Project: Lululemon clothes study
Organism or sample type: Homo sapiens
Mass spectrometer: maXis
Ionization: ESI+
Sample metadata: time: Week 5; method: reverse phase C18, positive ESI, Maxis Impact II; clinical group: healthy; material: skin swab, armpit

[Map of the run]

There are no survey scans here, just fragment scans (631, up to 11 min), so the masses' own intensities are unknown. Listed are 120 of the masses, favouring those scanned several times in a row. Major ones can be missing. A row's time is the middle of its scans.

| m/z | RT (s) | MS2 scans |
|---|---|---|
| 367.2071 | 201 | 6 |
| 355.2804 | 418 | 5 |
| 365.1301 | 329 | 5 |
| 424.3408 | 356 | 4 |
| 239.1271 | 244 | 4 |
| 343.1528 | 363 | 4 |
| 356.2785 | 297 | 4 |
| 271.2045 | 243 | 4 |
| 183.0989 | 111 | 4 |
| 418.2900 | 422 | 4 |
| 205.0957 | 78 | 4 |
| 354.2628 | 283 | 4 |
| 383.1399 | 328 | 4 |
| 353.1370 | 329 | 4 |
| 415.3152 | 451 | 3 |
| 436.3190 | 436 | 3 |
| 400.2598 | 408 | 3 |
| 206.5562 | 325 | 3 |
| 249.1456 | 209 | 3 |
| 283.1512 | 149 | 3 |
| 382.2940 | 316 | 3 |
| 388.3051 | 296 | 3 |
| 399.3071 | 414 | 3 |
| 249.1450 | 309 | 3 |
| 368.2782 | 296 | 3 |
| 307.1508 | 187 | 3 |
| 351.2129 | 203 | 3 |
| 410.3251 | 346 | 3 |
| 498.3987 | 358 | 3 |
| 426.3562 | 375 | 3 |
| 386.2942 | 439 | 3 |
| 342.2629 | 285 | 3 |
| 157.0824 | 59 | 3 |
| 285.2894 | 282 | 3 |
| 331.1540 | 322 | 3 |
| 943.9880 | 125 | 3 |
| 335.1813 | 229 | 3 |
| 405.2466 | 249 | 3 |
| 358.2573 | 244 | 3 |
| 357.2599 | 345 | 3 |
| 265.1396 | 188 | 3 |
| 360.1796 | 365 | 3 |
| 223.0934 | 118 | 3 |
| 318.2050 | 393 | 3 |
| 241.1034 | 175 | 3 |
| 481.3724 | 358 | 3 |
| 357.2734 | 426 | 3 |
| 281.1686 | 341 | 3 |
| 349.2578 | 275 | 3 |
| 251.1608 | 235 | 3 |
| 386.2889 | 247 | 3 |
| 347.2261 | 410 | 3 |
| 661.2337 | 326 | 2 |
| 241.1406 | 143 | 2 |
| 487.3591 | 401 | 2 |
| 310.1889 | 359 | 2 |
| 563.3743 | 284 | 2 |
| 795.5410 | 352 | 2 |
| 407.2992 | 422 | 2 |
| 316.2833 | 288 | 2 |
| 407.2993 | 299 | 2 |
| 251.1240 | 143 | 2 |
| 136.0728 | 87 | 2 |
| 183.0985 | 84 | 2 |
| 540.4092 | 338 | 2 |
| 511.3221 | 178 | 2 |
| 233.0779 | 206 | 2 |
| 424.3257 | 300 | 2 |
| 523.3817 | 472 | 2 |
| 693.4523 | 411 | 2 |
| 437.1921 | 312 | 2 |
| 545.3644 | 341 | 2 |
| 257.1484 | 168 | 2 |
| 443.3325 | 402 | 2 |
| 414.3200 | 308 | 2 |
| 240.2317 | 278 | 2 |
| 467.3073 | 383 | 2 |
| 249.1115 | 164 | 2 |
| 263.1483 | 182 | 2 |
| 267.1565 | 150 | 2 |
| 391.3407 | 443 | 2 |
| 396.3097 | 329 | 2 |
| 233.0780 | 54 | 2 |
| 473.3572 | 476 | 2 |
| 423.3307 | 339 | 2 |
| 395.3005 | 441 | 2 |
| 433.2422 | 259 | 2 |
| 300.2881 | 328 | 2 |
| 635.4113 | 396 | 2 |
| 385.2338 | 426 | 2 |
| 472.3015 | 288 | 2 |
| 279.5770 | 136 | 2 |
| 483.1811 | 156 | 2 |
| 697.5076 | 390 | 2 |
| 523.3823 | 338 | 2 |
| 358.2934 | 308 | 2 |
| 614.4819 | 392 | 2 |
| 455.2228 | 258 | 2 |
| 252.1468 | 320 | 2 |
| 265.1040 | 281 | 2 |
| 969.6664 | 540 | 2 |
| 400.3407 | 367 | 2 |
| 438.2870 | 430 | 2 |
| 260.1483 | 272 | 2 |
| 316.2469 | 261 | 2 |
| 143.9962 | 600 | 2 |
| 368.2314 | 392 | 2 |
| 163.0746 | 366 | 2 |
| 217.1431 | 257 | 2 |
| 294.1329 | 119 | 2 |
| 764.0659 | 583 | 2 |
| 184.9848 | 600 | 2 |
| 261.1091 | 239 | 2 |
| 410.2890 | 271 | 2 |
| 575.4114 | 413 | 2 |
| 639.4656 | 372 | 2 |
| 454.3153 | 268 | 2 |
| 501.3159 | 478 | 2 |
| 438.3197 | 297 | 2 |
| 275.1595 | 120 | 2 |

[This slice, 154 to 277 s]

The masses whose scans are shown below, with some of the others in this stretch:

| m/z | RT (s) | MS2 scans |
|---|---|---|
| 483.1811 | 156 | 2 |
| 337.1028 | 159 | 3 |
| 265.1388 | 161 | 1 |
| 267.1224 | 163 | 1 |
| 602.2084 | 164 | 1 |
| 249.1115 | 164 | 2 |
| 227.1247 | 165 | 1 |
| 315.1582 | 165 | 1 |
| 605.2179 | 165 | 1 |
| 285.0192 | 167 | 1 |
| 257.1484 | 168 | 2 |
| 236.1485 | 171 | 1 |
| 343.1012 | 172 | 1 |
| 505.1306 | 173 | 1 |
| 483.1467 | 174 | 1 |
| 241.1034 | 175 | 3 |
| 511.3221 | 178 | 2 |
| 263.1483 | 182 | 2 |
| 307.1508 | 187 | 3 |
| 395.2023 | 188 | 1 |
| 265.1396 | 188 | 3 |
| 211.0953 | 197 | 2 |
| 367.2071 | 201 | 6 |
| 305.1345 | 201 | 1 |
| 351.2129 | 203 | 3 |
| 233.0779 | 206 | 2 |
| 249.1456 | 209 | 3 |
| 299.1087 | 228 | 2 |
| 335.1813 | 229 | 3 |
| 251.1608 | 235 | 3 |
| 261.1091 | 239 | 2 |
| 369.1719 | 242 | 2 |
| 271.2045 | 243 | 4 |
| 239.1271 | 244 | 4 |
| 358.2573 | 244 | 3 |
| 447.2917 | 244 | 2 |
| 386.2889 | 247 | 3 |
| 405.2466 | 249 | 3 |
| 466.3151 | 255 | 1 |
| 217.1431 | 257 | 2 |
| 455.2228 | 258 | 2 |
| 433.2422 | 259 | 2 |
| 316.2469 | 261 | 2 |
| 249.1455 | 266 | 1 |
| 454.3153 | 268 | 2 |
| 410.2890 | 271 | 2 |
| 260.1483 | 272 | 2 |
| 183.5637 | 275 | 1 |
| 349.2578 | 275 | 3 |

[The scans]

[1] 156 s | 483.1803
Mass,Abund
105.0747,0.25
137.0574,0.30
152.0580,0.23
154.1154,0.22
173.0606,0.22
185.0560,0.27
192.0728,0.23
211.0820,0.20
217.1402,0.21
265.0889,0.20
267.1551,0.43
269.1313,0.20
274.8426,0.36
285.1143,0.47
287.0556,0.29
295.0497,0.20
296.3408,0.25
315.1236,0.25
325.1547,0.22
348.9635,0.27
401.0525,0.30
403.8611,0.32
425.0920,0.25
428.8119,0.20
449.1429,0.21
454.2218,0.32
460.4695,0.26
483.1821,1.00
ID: Ion formula probably C21H32NaO11+. Another ion of the same compound would help confirm this. Some main peaks are unassigned, so the spectrum may be mixed.

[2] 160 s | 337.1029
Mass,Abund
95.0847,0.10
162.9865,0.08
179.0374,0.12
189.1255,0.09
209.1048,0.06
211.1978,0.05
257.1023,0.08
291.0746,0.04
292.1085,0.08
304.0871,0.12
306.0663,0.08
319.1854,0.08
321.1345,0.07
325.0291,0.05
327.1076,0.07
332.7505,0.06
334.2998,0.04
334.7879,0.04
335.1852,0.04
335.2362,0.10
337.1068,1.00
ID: Ion formula probably C18H18NaO5+. Another ion of the same compound would help confirm this.

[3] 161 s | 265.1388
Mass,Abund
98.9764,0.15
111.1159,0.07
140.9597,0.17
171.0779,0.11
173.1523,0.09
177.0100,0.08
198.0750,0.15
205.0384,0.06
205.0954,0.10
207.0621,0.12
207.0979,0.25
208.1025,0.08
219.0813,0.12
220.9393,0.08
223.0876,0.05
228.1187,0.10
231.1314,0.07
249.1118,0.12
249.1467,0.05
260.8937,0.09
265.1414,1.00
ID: Ion formula probably C13H22NaO4+. Another ion of the same compound would help confirm this.

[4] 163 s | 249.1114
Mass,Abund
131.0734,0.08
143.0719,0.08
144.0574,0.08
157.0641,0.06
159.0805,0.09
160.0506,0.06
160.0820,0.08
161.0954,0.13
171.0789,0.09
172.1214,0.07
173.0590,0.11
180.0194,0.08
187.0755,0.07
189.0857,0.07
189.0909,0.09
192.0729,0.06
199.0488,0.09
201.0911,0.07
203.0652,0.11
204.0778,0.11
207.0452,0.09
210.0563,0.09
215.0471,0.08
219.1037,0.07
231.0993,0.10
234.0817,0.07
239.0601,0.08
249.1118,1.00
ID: Ion formula C14H17O4+; adduct and structure open.

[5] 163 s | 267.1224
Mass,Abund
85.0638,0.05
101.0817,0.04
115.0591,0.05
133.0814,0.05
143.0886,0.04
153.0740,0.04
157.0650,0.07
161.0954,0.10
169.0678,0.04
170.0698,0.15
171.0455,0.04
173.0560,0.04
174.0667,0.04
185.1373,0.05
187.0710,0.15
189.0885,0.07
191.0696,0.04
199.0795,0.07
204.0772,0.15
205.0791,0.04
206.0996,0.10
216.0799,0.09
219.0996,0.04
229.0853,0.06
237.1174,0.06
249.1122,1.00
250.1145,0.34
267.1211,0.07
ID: C14H19O5+; most likely C14H18O5 as [M+H]+. No structure assigned.
Peak formulas, by exact mass:
m/z 85.0638 C5H9O+
m/z 153.0740 C5H13O5+
m/z 157.0650 C11H9O+
m/z 161.0954 C11H13O+
m/z 171.0455 C11H7O2+
m/z 191.0696 C11H11O3+
m/z 219.0996 C13H15O3+
m/z 249.1122 C14H17O4+
m/z 267.1211 precursor

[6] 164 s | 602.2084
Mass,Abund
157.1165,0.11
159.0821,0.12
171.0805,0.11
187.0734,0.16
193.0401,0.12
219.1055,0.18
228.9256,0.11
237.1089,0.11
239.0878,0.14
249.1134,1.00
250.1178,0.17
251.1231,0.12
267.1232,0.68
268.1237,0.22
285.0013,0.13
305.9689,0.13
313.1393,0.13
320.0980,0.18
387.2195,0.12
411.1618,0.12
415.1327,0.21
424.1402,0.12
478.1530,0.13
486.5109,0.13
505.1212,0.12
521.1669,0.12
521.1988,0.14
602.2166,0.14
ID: Ion formula probably C26H36NO15+.
Peak formulas, by exact mass:
m/z 159.0821 C11H11O+
m/z 171.0805 C12H11O+
m/z 187.0734 C12H11O2+
m/z 239.0878 C19H11+
m/z 249.1134 C14H17O4+
m/z 267.1232 C14H19O5+
m/z 320.0980 C12H18NO9+
m/z 387.2195 C23H31O5+
m/z 411.1618 C20H27O9+
m/z 478.1530 C19H28NO13+
m/z 505.1212 C20H25O15+
m/z 521.1669 C25H29O12+

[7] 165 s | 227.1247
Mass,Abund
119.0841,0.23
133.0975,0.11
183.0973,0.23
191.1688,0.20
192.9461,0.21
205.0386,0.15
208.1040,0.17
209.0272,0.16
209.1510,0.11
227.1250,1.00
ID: Ion formula probably C10H20NaO4+. Another ion of the same compound would help confirm this.

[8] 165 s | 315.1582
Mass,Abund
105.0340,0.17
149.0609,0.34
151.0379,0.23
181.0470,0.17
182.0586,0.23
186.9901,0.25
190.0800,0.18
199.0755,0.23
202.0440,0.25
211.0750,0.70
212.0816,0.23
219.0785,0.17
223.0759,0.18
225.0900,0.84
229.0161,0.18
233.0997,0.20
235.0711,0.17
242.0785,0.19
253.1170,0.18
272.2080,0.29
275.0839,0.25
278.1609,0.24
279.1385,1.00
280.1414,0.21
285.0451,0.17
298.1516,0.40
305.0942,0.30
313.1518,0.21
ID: Ion formula C19H23O4+; adduct and structure open. Some main peaks are unassigned, so the spectrum may be mixed.

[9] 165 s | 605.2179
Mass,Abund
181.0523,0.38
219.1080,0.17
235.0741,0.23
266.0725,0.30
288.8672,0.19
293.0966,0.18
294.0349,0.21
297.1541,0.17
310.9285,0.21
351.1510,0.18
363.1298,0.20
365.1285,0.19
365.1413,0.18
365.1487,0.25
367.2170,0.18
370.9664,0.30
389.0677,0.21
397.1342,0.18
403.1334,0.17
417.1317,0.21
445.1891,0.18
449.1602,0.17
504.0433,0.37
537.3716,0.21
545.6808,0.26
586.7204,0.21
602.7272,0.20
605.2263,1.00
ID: Ion formula probably C28H38NaO13+. This scan alone may not settle the call.
Peak formulas, by exact mass:
m/z 297.1541 C12H25O8+
m/z 365.1285 C11H25O13+
m/z 365.1487 C15H25O10+
m/z 403.1334 C19H24NaO8+
m/z 417.1317 C25H21O6+
m/z 605.2263 precursor

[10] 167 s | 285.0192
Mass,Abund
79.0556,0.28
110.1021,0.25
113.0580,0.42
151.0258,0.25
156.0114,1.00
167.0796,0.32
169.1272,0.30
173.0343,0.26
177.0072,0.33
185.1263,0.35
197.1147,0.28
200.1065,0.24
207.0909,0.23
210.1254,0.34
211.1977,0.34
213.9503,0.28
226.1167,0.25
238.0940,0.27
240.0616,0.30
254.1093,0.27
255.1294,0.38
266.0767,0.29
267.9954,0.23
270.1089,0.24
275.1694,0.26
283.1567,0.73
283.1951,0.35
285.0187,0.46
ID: [M+H]+ of C10H9ClN4O2S; a weak lead is Sulfachloropyridazine, Nc1ccc(S(=O)(=O)Nc2ccc(Cl)nn2)cc1 or something close to it. Some main peaks are unassigned, so the spectrum may be mixed.

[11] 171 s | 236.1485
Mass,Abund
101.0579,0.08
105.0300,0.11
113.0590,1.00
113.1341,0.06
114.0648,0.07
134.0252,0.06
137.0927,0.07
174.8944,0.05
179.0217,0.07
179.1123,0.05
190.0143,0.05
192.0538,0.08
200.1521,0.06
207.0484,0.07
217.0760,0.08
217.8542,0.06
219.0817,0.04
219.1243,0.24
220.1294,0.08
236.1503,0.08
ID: Ion formula C10H22NO5+; adduct and structure open. This scan alone may not settle the call.
Peak formulas, by exact mass:
m/z 101.0579 C5H9O2+
m/z 113.0590 C6H9O2+
m/z 113.1341 C8H17+
m/z 219.1243 C10H19O5+
m/z 236.1503 precursor

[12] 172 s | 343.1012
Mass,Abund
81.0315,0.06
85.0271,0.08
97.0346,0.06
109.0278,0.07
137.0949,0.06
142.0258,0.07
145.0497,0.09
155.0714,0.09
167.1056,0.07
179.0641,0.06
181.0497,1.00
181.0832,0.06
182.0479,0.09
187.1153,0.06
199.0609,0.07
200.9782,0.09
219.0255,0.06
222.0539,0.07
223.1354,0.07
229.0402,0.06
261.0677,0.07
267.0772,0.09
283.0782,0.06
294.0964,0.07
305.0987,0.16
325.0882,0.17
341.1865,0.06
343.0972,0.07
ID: Ion formula probably C15H19O9+. This scan alone may not settle the call.
Peak formulas, by exact mass:
m/z 85.0271 C4H5O2+
m/z 109.0278 C6H5O2+
m/z 137.0949 C9H13O+
m/z 145.0497 C6H9O4+
m/z 155.0714 C8H11O3+
m/z 167.1056 C10H15O2+
m/z 181.0497 C9H9O4+
m/z 199.0609 C9H11O5+
m/z 283.0782 C13H15O7+
m/z 325.0882 C15H17O8+

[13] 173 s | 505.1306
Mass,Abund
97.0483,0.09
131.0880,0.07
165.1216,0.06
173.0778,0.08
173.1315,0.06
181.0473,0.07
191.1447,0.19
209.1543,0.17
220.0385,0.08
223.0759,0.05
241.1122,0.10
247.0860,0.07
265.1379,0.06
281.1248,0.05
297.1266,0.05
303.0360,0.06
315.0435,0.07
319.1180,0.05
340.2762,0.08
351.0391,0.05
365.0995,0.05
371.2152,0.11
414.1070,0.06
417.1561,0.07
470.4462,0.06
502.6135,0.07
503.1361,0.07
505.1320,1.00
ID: [M+Na]+ of C22H26O12; a weak lead is 4-Hydroxy-2-methoxyphenol 1-O-(6-O-syringoyl)glucoside, COc1cc(O)ccc1OC1OC(COC(=O)c2cc(OC)c(O)c(OC)c2)C(O)C(O)C1O or something close to it. Class: Tannins. Another ion of the same compound would help confirm this.
Peak formulas, by exact mass:
m/z 173.0778 C6H14NaO4+
m/z 181.0473 C7H10NaO4+
m/z 191.1447 C13H19O+
m/z 209.1543 C13H21O2+
m/z 223.0759 C15H11O2+
m/z 281.1248 C11H21O8+
m/z 351.0391 C15H11O10+
m/z 505.1320 precursor

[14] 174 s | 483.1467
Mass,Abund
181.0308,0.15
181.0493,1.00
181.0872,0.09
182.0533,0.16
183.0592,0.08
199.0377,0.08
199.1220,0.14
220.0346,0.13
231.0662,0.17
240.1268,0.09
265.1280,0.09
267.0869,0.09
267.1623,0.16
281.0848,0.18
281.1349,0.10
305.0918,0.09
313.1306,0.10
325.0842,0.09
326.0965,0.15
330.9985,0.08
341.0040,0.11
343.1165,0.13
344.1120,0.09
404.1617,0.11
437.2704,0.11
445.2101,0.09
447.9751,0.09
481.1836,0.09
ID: Comes out with scan 13, and together they fit one molecule, C22H26O12, as [M+Na]+ there and [M+H]+ here. The ion is then C22H27O12+.
Structure candidates for C22H26O12 [M+H]+, most likely first:
0.16 4-Hydroxy-2-methoxyphenol 1-O-(6-O-syringoyl)glucoside, COc1cc(O)ccc1OC1OC(COC(=O)c2cc(OC)c(O)c(OC)c2)C(O)C(O)C1O
0.09 COc1cc(OC2OC(COC(=O)c3cc(OC)c(O)c(OC)c3)C(O)C(O)C2O)ccc1O
0.75 something else
Peak formulas, by exact mass:
m/z 181.0493 C9H9O4+
m/z 181.0872 C10H13O3+
m/z 199.0377 C12H7O3+
m/z 231.0662 C13H11O4+
m/z 265.1280 C11H21O7+
m/z 267.0869 C13H15O6+
m/z 267.1623 C15H23O4+
m/z 281.0848 C10H17O9+
m/z 313.1306 C15H21O7+
m/z 343.1165 C19H19O6+

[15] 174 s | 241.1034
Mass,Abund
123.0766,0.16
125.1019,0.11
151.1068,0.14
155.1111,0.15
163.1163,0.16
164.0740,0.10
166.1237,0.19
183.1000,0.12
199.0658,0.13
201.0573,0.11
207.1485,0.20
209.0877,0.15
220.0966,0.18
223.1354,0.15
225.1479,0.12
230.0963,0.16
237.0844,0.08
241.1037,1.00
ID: Ion formula probably C10H18NaO5+. Another ion of the same compound would help confirm this. Some main peaks are unassigned, so the spectrum may be mixed.

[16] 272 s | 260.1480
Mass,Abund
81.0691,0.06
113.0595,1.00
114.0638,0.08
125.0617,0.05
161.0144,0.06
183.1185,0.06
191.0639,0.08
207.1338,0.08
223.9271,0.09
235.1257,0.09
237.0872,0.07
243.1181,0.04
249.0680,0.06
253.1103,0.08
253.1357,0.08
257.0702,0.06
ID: Ion formula probably C12H22NO5+.
Peak formulas, by exact mass:
m/z 81.0691 C6H9+
m/z 113.0595 C6H9O2+
m/z 125.0617 C7H9O2+

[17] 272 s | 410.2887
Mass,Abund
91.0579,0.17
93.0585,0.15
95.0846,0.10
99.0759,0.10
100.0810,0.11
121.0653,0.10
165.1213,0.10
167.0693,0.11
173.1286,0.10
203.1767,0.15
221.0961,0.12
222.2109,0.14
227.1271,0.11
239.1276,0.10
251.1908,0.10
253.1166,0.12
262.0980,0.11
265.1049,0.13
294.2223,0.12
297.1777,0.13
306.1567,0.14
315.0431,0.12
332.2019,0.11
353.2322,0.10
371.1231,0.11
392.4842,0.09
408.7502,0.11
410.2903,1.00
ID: Ion formula C21H41NNaO5+; adduct and structure open. Another ion of the same compound would help confirm this.

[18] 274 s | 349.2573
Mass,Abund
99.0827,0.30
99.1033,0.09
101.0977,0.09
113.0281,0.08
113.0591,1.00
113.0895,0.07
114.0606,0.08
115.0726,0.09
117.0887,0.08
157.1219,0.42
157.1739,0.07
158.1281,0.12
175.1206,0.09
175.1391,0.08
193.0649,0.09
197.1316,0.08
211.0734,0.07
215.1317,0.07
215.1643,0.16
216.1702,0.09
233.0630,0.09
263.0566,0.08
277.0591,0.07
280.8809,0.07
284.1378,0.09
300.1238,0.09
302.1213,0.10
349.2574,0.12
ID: Ion formula C18H37O6+; adduct and structure open. This scan alone may not settle the call.
Peak formulas, by exact mass:
m/z 101.0977 C6H13O+
m/z 113.0591 C6H9O2+
m/z 157.1219 C9H17O2+
m/z 215.1643 C12H23O3+
m/z 349.2574 precursor

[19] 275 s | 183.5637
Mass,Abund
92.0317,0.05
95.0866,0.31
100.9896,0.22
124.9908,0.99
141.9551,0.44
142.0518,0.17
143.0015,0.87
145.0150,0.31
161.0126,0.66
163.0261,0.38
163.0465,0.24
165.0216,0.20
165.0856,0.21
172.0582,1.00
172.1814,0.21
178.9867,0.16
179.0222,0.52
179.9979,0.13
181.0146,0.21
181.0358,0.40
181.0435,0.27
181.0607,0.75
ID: No confident match or formula.

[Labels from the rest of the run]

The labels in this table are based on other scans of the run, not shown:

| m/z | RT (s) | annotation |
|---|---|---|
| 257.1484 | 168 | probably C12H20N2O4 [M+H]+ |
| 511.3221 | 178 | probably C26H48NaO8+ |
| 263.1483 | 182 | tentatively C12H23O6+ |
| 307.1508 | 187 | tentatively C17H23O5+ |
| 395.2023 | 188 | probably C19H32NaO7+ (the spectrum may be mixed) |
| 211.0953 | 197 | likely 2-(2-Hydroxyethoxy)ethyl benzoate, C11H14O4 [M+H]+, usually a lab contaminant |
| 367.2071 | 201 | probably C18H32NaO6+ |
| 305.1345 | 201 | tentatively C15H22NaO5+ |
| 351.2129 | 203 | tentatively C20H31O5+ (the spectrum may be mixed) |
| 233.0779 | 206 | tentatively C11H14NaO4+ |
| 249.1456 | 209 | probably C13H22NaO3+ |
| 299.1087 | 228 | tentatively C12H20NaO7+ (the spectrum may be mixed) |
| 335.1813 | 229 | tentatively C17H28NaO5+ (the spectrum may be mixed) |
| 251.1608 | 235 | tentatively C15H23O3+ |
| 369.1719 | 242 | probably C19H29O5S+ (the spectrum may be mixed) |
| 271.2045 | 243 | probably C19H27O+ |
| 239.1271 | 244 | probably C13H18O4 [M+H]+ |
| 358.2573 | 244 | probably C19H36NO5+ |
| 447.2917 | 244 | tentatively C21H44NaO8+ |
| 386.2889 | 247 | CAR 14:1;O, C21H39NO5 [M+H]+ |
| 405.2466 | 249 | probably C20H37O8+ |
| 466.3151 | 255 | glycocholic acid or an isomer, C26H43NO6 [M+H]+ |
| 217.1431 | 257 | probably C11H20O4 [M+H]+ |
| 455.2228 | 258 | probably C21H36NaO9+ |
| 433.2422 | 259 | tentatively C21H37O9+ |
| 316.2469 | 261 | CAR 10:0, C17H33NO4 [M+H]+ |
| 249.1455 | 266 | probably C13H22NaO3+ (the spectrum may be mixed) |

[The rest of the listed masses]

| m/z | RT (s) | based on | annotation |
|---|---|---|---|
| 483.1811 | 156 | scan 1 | tentatively C21H32NaO11+ (the spectrum may be mixed) |
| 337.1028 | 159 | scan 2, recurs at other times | tentatively C18H18NaO5+ (perhaps background, or a peak's tail) |
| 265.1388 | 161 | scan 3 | tentatively C13H22NaO4+ |
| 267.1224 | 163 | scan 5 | probably C14H18O5 [M+H]+ |
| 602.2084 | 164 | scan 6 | tentatively C26H36NO15+ |
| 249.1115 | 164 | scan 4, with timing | probably [M+H-H2O]+ of the molecule that gives 267.1224 (C14H18O5) |
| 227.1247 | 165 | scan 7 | tentatively C10H20NaO4+ |
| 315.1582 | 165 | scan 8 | probably C19H23O4+ (the spectrum may be mixed) |
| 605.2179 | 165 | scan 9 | tentatively C28H38NaO13+ |
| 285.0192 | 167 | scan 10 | tentatively Sulfachloropyridazine or an isomer, C10H9ClN4O2S [M+H]+ (the spectrum may be mixed), often an added standard |
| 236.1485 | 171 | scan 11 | probably C10H22NO5+ |
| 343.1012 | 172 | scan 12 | tentatively C15H19O9+ |
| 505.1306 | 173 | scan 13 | tentatively 4-Hydroxy-2-methoxyphenol 1-O-(6-O-syringoyl)glucoside or an isomer, C22H26O12 [M+Na]+ |
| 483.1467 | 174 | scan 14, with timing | probably [M+H]+ of the molecule that gives 505.1306 (C22H26O12) |
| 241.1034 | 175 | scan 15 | tentatively C10H18NaO5+ (the spectrum may be mixed) |
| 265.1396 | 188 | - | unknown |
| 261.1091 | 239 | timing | probably [M+Na]+ of the molecule that gives 239.1271 (C13H18O4) |
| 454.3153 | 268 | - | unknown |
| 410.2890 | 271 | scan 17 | probably C21H41NNaO5+ |
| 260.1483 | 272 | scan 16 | tentatively C12H22NO5+ |
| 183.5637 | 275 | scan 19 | unknown |
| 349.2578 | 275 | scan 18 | probably C18H37O6+ |

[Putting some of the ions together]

- At 163 s, 2 masses probably come from one molecule, C14H18O5: 267.1224 [M+H]+ and 249.1115 [M+H-H2O]+.
- At 173 s, 2 masses probably come from one molecule, tentatively 4-Hydroxy-2-methoxyphenol 1-O-(6-O-syringoyl)glucoside or an isomer (C22H26O12): 505.1306 [M+Na]+ and 483.1467 [M+H]+.
- At 244 s, 2 masses probably come from one molecule, C13H18O4: 239.1271 [M+H]+ and 261.1091 [M+Na]+.